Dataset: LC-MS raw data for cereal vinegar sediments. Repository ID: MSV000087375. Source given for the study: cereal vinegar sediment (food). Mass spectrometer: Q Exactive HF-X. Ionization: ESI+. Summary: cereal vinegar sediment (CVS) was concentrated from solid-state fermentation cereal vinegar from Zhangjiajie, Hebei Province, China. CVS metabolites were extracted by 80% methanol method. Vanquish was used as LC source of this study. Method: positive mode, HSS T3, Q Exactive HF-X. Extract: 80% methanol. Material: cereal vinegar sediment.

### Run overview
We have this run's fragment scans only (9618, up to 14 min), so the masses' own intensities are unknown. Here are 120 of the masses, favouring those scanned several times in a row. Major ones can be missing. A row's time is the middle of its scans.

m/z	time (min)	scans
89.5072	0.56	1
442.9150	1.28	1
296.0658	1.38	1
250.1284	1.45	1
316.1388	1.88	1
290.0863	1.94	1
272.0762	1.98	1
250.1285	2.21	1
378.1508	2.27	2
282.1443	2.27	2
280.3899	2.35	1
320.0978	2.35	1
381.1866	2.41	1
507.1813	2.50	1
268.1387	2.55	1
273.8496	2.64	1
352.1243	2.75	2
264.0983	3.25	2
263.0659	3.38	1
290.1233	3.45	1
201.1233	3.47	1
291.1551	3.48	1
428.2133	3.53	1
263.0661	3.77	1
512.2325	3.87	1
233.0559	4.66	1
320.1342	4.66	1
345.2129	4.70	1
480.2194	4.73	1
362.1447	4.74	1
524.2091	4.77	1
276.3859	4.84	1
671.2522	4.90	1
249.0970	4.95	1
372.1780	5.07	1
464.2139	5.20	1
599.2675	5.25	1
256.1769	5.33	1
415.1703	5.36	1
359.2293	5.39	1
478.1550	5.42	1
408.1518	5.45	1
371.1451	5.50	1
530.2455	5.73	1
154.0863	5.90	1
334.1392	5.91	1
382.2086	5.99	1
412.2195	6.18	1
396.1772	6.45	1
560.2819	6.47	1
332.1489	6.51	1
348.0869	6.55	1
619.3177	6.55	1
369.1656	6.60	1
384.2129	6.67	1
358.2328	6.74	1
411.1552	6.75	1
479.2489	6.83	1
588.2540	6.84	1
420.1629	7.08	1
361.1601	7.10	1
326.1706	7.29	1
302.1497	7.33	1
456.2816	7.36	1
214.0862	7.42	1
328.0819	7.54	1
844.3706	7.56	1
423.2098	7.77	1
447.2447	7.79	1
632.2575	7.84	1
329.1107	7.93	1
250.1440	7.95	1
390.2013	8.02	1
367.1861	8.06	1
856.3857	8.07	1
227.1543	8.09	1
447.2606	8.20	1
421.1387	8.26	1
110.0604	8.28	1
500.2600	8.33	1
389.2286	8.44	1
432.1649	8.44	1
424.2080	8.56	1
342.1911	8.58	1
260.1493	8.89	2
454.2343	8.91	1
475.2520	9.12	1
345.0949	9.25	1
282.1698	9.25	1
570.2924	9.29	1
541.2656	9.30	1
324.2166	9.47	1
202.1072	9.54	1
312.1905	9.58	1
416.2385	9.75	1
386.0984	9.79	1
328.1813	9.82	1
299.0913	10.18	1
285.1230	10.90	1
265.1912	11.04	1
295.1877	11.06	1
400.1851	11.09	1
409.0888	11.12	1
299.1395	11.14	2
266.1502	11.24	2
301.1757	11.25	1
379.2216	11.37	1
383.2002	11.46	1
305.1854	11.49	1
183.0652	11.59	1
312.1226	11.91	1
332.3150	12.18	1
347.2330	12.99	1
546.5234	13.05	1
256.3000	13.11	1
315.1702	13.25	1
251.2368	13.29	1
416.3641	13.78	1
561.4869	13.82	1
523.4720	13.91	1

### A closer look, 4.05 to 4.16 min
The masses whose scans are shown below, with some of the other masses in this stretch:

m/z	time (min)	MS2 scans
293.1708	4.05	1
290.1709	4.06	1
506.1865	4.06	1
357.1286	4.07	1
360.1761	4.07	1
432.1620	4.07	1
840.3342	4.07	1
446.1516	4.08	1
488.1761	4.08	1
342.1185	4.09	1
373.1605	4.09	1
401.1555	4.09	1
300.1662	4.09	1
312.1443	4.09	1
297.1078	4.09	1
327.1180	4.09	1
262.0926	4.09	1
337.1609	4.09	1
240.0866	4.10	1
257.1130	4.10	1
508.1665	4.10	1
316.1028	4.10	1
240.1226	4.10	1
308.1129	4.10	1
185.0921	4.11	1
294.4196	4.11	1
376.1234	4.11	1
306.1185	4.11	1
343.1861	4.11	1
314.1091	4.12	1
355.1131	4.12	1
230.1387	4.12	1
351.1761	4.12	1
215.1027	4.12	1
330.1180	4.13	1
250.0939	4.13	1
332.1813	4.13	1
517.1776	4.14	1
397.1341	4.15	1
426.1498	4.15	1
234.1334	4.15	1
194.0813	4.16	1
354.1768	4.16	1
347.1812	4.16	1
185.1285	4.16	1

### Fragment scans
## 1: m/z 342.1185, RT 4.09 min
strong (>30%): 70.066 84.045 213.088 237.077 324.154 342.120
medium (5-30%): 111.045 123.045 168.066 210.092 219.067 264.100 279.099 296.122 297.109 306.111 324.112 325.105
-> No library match. Formula: undetermined. Low-mass fragments fit 123.045 C7H7O2+, 111.045 C6H7O2+, 84.045 C4H6NO+, 70.066 C4H8N+. Commonly read as 84.045 (glutamate or glutamine fragment), 70.066 (proline immonium), though other structures fit.

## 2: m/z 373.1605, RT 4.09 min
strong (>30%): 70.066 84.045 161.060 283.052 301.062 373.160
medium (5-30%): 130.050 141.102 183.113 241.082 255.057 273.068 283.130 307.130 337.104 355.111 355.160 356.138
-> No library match. Formula: undetermined. Low-mass fragments fit 130.050 C5H8NO3+, 84.045 C4H6NO+, 70.066 C4H8N+. Commonly read as 84.045 (glutamate or glutamine fragment), 70.066 (proline immonium), though other structures fit.

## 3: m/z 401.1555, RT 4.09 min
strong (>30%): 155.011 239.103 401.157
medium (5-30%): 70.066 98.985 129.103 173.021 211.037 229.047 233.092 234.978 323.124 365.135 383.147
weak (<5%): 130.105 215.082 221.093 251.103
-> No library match. Formula: undetermined. Mass differences fit H2O to 383.147, 2 H2O to 365.135, C6H10O5 to 239.103. Low-mass fragments fit 129.103 C6H13N2O+, 70.066 C4H8N+.

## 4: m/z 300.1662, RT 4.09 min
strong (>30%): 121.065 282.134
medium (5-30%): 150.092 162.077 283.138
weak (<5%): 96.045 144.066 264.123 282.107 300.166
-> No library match. Formula: undetermined.

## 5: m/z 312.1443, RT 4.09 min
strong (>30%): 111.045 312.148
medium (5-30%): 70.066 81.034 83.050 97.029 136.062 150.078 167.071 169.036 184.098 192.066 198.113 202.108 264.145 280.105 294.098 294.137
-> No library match. Ranked ion formulas (unconfirmed): C15H22NO6+ 0.89. If right, neutral C15H21NO6, [M+H]+. Assuming C15H22NO6+: fragment formulas: 202.108 C9H16NO4+, 198.113 C10H16NO3+, 192.066 C10H10NO3+, 184.098 C9H14NO3+, 167.071 C9H11O3+, 111.045 C6H7O2+, 97.029 C5H5O2+, 83.050 C5H7O+, 81.034 C5H5O+, 70.066 C4H8N+.

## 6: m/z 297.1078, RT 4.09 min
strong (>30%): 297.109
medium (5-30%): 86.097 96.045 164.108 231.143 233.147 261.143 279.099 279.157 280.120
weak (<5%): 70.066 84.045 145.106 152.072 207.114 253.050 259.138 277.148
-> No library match. Formula: undetermined. Mass differences fit H2O to 279.099. Low-mass fragments fit 164.108 C10H14NO+, 152.072 C8H10NO2+, 96.045 C5H6NO+, 86.097 C5H12N+, 84.045 C4H6NO+, 70.066 C4H8N+. Commonly read as 86.097 (leucine or isoleucine immonium), 84.045 (glutamate or glutamine fragment), 70.066 (proline immonium), though other structures fit.

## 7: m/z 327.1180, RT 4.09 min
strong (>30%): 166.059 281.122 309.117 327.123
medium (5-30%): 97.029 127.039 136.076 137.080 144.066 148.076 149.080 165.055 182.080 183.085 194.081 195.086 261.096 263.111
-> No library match. Formula: undetermined. Low-mass fragments fit 144.066 C6H10NO3+, 136.076 C8H10NO+, 127.039 C6H7O3+, 97.029 C5H5O2+. Commonly read as 136.076 (tyrosine immonium), though other structures fit.

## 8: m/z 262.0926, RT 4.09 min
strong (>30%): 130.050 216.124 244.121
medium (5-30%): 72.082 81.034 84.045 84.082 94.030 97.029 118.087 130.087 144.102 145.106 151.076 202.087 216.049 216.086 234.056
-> Best ion formula, uncertain: C10H16NO7+.

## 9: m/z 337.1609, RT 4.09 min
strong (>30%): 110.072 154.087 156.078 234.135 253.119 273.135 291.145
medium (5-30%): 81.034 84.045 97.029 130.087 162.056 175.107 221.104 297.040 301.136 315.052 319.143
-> Likely formula C13H24N2O8 ([M+H]+, ion C13H25N2O8+).

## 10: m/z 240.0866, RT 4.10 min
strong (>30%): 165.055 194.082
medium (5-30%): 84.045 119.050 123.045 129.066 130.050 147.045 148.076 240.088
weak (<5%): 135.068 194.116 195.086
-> Ion formula C11H14NO5+; adduct and structure open. Confidence 1.00. Likely class: Carboxylic acids and derivatives.
Annotated peaks: 84.045: C4H6NO+; 119.050: C8H7O+; 123.045: C7H7O2+; 130.050: C5H8NO3+; 147.045: C9H7O2+ loss of C2H7NO3; 148.076: C9H10NO+ loss of C2H4O4; 165.055: C9H9O3+ loss of C2H5NO2; 194.082: C10H12NO3+ loss of CH2O2; 240.088: precursor

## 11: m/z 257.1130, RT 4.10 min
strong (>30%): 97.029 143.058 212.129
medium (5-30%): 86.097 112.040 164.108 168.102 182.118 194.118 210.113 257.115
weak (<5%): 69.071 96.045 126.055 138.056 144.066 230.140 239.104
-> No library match. Formula: undetermined. Low-mass fragments fit 112.040 C5H6NO2+, 97.029 C5H5O2+, 86.097 C5H12N+. Commonly read as 86.097 (leucine or isoleucine immonium), though other structures fit.

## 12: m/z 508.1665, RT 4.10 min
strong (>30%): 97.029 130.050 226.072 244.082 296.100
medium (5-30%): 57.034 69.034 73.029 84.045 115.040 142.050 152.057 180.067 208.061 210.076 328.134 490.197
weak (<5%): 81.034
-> Best ion formula, uncertain: C20H30NO14+. Confidence 0.55.
Annotated peaks: 57.034: C3H5O+; 69.034: C4H5O+; 73.029: C3H5O2+; 81.034: C5H5O+; 84.045: C4H6NO+; 97.029: C5H5O2+; 115.040: C5H7O3+; 130.050: C5H8NO3+; 142.050: C6H8NO3+; 180.067: C9H10NO3+; 208.061: C10H10NO4+; 210.076: C10H12NO4+; 226.072: C10H12NO5+; 244.082: C10H14NO6+

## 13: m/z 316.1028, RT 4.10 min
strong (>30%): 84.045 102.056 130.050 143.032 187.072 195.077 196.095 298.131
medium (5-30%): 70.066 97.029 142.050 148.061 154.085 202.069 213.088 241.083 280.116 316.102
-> Best ion formula, uncertain: C13H18NO8+. Another ion of the same compound would help confirm this.

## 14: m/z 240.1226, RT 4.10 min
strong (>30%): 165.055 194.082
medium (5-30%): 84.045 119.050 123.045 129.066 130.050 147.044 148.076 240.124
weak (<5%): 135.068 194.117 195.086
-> [M+H]+ of C12H17NO4; a weak lead is 3-(4-hydroxyphenyl)-2-(2-hydroxypropylamino)propanoic acid, CC(O)CNC(Cc1ccc(O)cc1)C(=O)O or something close to it. Confidence 0.69.
Candidates for C12H17NO4 [M+H]+, with the chance of each: 3-(4-hydroxyphenyl)-2-(2-hydroxypropylamino)propanoic acid, CC(O)CNC(Cc1ccc(O)cc1)C(=O)O, p=26%; CC(CO)NC(Cc1ccc(O)cc1)C(=O)O, p=21%; 3-(4-hydroxyphenyl)-2-(3-hydroxypropylamino)propanoic acid, O=C(O)C(Cc1ccc(O)cc1)NCCCO, p=6%; something else, p=47%
Annotated peaks: 84.045: C4H6NO+; 119.050: C8H7O+; 123.045: C7H7O2+; 130.050: C5H8NO3+; 147.044: C9H7O2+; 148.076: C9H10NO+ loss of C3H8O3; 165.055: C9H9O3+ loss of C3H9NO; 194.082: C10H12NO3+ loss of C2H6O; 240.124: precursor

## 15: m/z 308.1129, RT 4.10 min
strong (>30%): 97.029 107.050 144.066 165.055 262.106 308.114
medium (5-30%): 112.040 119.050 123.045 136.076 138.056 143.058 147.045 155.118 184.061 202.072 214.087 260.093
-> Ion formula C15H18NO6+; adduct and structure open. Confidence 1.00.
Annotated peaks: 97.029: C5H5O2+; 107.050: C7H7O+; 112.040: C5H6NO2+; 119.050: C8H7O+; 123.045: C7H7O2+; 136.076: C8H10NO+; 138.056: C7H8NO2+; 144.066: C6H10NO3+; 147.045: C9H7O2+; 165.055: C9H9O3+; 184.061: C8H10NO4+; 202.072: C8H12NO5+; 214.087: C13H12NO2+ loss of C2H6O4; 260.093: C14H14NO4+ loss of CH4O2; 308.114: precursor

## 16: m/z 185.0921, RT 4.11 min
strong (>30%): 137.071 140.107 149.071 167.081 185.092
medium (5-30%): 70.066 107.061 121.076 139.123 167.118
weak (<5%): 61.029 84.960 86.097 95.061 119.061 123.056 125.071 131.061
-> Likely formula C8H12N2O3 ([M+H]+, ion C8H13N2O3+).

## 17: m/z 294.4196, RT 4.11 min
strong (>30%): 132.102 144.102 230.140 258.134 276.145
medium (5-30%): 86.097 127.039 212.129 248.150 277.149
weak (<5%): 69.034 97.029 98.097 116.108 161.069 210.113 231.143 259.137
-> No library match. Formula: undetermined. Low-mass fragments fit 86.097 C5H12N+. Commonly read as 86.097 (leucine or isoleucine immonium), though other structures fit.

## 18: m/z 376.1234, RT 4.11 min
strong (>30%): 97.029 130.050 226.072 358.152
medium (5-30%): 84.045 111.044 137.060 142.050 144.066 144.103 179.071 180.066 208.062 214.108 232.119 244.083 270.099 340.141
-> Level 4: C15H22NO10+.
Annotated peaks: 97.029: C5H5O2+; 111.044: C6H7O2+; 137.060: C8H9O2+; 179.071: C10H11O3+; 180.066: C9H10NO3+; 208.062: C10H10NO4+; 214.108: C10H16NO4+; 226.072: C10H12NO5+; 232.119: C10H18NO5+; 244.083: C10H14NO6+; 270.099: C12H16NO6+

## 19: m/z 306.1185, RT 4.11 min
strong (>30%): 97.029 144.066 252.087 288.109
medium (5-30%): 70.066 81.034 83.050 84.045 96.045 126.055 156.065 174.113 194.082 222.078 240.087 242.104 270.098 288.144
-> Ion formula C12H20NO8+; adduct and structure open. Confidence 0.99.
Annotated peaks: 70.066: C4H8N+; 81.034: C5H5O+; 83.050: C5H7O+; 84.045: C4H6NO+; 96.045: C5H6NO+; 97.029: C5H5O2+; 126.055: C6H8NO2+; 144.066: C6H10NO3+; 156.065: C7H10NO3+; 174.113: C8H16NO3+; 194.082: C10H12NO3+; 222.078: C11H12NO4+; 240.087: C11H14NO5+; 242.104: C11H16NO5+ loss of CH2O2 + H2O; 252.087: C12H14NO5+ loss of 3 H2O; 270.098: C12H16NO6+ loss of 2 H2O; 288.109: C12H18NO7+ loss of H2O

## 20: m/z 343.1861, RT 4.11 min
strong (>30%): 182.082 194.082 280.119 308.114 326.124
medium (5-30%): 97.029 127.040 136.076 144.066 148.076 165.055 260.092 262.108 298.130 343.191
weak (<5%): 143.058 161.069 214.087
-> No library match. Formula: undetermined. Low-mass fragments fit 144.066 C6H10NO3+, 136.076 C8H10NO+, 127.040 C6H7O3+, 97.029 C5H5O2+. Commonly read as 136.076 (tyrosine immonium), though other structures fit.

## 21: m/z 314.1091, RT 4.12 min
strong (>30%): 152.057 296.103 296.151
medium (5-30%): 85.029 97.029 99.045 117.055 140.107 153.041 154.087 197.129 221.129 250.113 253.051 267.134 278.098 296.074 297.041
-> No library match. Formula: undetermined. Mass differences fit C6H10O5 to 152.057. Low-mass fragments fit 117.055 C5H9O3+, 99.045 C5H7O2+, 97.029 C5H5O2+, 85.029 C4H5O2+.

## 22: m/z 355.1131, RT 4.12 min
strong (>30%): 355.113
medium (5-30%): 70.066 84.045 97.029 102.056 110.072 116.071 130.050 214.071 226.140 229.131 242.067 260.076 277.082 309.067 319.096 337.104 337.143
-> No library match. Formula: undetermined. Mass differences fit H2O to 337.104. Low-mass fragments fit 130.050 C5H8NO3+, 116.071 C5H10NO2+, 110.072 C5H8N3+, 102.056 C4H8NO2+, 97.029 C5H5O2+, 84.045 C4H6NO+, 70.066 C4H8N+. Commonly read as 110.072 (histidine immonium), 84.045 (glutamate or glutamine fragment), 70.066 (proline immonium), though other structures fit.

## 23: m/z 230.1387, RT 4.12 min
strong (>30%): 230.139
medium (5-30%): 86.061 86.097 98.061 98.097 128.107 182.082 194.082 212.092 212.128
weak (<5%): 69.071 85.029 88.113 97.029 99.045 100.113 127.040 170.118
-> Ion formula C11H20NO4+; adduct and structure open. Confidence 0.99.
Annotated peaks: 69.071: C5H9+; 85.029: C4H5O2+; 86.061: C4H8NO+; 86.097: C5H12N+; 88.113: C5H14N+; 97.029: C5H5O2+; 98.061: C5H8NO+; 98.097: C6H12N+; 99.045: C5H7O2+; 100.113: C6H14N+; 127.040: C6H7O3+; 128.107: C7H14NO+; 170.118: C9H16NO2+ loss of C2H4O2; 182.082: C9H12NO3+; 212.128: C11H18NO3+ loss of H2O; 230.139: precursor

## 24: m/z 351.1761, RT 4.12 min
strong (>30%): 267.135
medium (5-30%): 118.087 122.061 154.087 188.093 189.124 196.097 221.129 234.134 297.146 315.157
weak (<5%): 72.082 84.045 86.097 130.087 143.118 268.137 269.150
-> Likely formula C14H26N2O8 ([M+H]+, ion C14H27N2O8+). Confidence 0.93.
Annotated peaks: 72.082: C4H10N+; 84.045: C4H6NO+; 86.097: C5H12N+; 118.087: C5H12NO2+; 122.061: C7H8NO+; 130.087: C6H12NO2+; 154.087: C8H12NO2+; 188.093: C8H14NO4+; 189.124: C8H17N2O3+; 221.129: C12H17N2O2+; 234.134: C10H20NO5+; 267.135: C13H19N2O4+; 297.146: C14H21N2O5+ loss of 3 H2O; 315.157: C14H23N2O6+ loss of 2 H2O

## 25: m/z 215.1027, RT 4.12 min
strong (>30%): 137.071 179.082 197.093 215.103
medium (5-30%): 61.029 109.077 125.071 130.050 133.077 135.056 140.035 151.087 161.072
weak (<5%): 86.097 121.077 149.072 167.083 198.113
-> Likely formula C9H14N2O4 ([M+H]+, ion C9H15N2O4+). Confidence 1.00. Likely class: Diazines.
Candidates for C9H14N2O4 [M+H]+, with the chance of each: 1-(5-methylpyrazin-2-yl)butane-1,2,3,4-tetrol, Cc1cnc(C(O)C(O)C(O)CO)cn1, p=13%; 1-(6-methylpyrazin-2-yl)butane-1,2,3,4-tetrol, Cc1cncc(C(O)C(O)C(O)CO)n1, p=12%; something else, p=75%
Annotated peaks: 61.029: C2H5O2+; 86.097: C5H12N+; 109.077: C6H9N2+; 121.077: C7H9N2+ loss of C2H6O4; 125.071: C6H9N2O+ loss of C3H6O3; 130.050: C5H8NO3+ loss of C4H7NO; 133.077: C8H9N2+; 135.056: C7H7N2O+; 137.071: C7H9N2O+ loss of C2H6O3; 140.035: C6H6NO3+ loss of C3H9NO; 151.087: C8H11N2O+ loss of CH2O2 + H2O; 161.072: C9H9N2O+ loss of 3 H2O; 167.083: C8H11N2O2+ loss of CH4O2; 179.082: C9H11N2O2+ loss of 2 H2O; 197.093: C9H13N2O3+ loss of H2O; 215.103: precursor

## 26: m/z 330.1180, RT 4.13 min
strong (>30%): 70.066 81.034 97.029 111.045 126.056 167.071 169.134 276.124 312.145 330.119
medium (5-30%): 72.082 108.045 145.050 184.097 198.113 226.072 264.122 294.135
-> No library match. Formula: undetermined. Low-mass fragments fit 145.050 C6H9O4+, 126.056 C6H8NO2+, 111.045 C6H7O2+, 108.045 C6H6NO+, 97.029 C5H5O2+, 81.034 C5H5O+, 72.082 C4H10N+, 70.066 C4H8N+. Commonly read as 70.066 (proline immonium), though other structures fit.

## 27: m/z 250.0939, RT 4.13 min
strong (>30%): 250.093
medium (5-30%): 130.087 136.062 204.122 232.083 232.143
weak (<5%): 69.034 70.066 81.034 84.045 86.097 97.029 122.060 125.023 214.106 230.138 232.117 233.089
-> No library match. Formula: undetermined. Low-mass fragments fit 136.062 C5H6N5+, 130.087 C6H12NO2+, 97.029 C5H5O2+, 86.097 C5H12N+, 84.045 C4H6NO+, 81.034 C5H5O+, 70.066 C4H8N+, 69.034 C4H5O+. Commonly read as 136.062 (protonated adenine), 86.097 (leucine or isoleucine immonium), though other structures fit.

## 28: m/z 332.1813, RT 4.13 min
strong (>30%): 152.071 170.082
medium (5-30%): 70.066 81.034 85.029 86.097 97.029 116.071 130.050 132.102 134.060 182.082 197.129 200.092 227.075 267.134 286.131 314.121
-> Best ion formula, uncertain: C14H26N3O6+. Another ion of the same compound would help confirm this. Confidence 0.80.
Annotated peaks: 70.066: C4H8N+; 81.034: C5H5O+; 85.029: C4H5O2+; 86.097: C5H12N+; 97.029: C5H5O2+; 116.071: C5H10NO2+; 130.050: C5H8NO3+; 132.102: C6H14NO2+; 134.060: C8H8NO+; 152.071: C8H10NO2+; 170.082: C8H12NO3+; 182.082: C9H12NO3+; 197.129: C10H17N2O2+; 200.092: C9H14NO4+; 267.134: C13H19N2O4+

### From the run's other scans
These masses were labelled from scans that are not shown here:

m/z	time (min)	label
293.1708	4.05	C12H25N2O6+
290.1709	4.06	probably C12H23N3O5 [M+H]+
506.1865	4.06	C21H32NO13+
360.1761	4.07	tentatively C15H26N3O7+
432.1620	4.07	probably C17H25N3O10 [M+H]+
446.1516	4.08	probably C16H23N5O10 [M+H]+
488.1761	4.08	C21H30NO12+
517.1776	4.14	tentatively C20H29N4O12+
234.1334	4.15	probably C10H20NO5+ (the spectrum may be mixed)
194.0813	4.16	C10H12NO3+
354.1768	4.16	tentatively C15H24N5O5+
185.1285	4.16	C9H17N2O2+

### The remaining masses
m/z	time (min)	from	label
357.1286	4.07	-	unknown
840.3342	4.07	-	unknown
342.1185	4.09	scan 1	unknown
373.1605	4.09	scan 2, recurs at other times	unknown (perhaps background, or a peak's tail)
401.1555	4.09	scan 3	unknown
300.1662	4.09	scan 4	unknown
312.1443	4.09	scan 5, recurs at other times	unknown (perhaps background, or a peak's tail)
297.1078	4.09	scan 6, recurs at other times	unknown (perhaps background, or a peak's tail)
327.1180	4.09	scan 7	unknown
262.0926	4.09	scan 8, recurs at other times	tentatively C10H16NO7+ (perhaps background, or a peak's tail)
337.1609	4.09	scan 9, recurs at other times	probably C13H24N2O8 [M+H]+ (perhaps background, or a peak's tail)
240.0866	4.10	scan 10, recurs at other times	C11H14NO5+ (perhaps background, or a peak's tail)
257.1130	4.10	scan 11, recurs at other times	unknown (perhaps background, or a peak's tail)
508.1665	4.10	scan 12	tentatively C20H30NO14+
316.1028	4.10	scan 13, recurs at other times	tentatively C13H18NO8+ (perhaps background, or a peak's tail)
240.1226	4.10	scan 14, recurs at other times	tentatively 3-(4-hydroxyphenyl)-2-(2-hydroxypropylamino)propanoic acid or an isomer, C12H17NO4 [M+H]+ (perhaps background, or a peak's tail)
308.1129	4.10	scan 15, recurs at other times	C15H18NO6+ (perhaps background, or a peak's tail)
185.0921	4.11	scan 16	probably C8H12N2O3 [M+H]+
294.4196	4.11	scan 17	unknown
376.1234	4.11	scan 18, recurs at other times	C15H22NO10+ (perhaps background, or a peak's tail)
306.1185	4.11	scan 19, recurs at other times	C12H20NO8+ (perhaps background, or a peak's tail)
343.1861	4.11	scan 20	unknown
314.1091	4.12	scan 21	unknown
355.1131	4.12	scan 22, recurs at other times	unknown (perhaps background, or a peak's tail)
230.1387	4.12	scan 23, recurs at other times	C11H20NO4+ (perhaps background, or a peak's tail)
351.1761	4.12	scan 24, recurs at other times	probably C14H26N2O8 [M+H]+ (perhaps background, or a peak's tail)
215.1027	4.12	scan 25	probably C9H14N2O4 [M+H]+
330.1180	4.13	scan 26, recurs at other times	unknown (perhaps background, or a peak's tail)
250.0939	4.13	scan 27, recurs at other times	unknown (perhaps background, or a peak's tail)
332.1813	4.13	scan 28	tentatively C14H26N3O6+
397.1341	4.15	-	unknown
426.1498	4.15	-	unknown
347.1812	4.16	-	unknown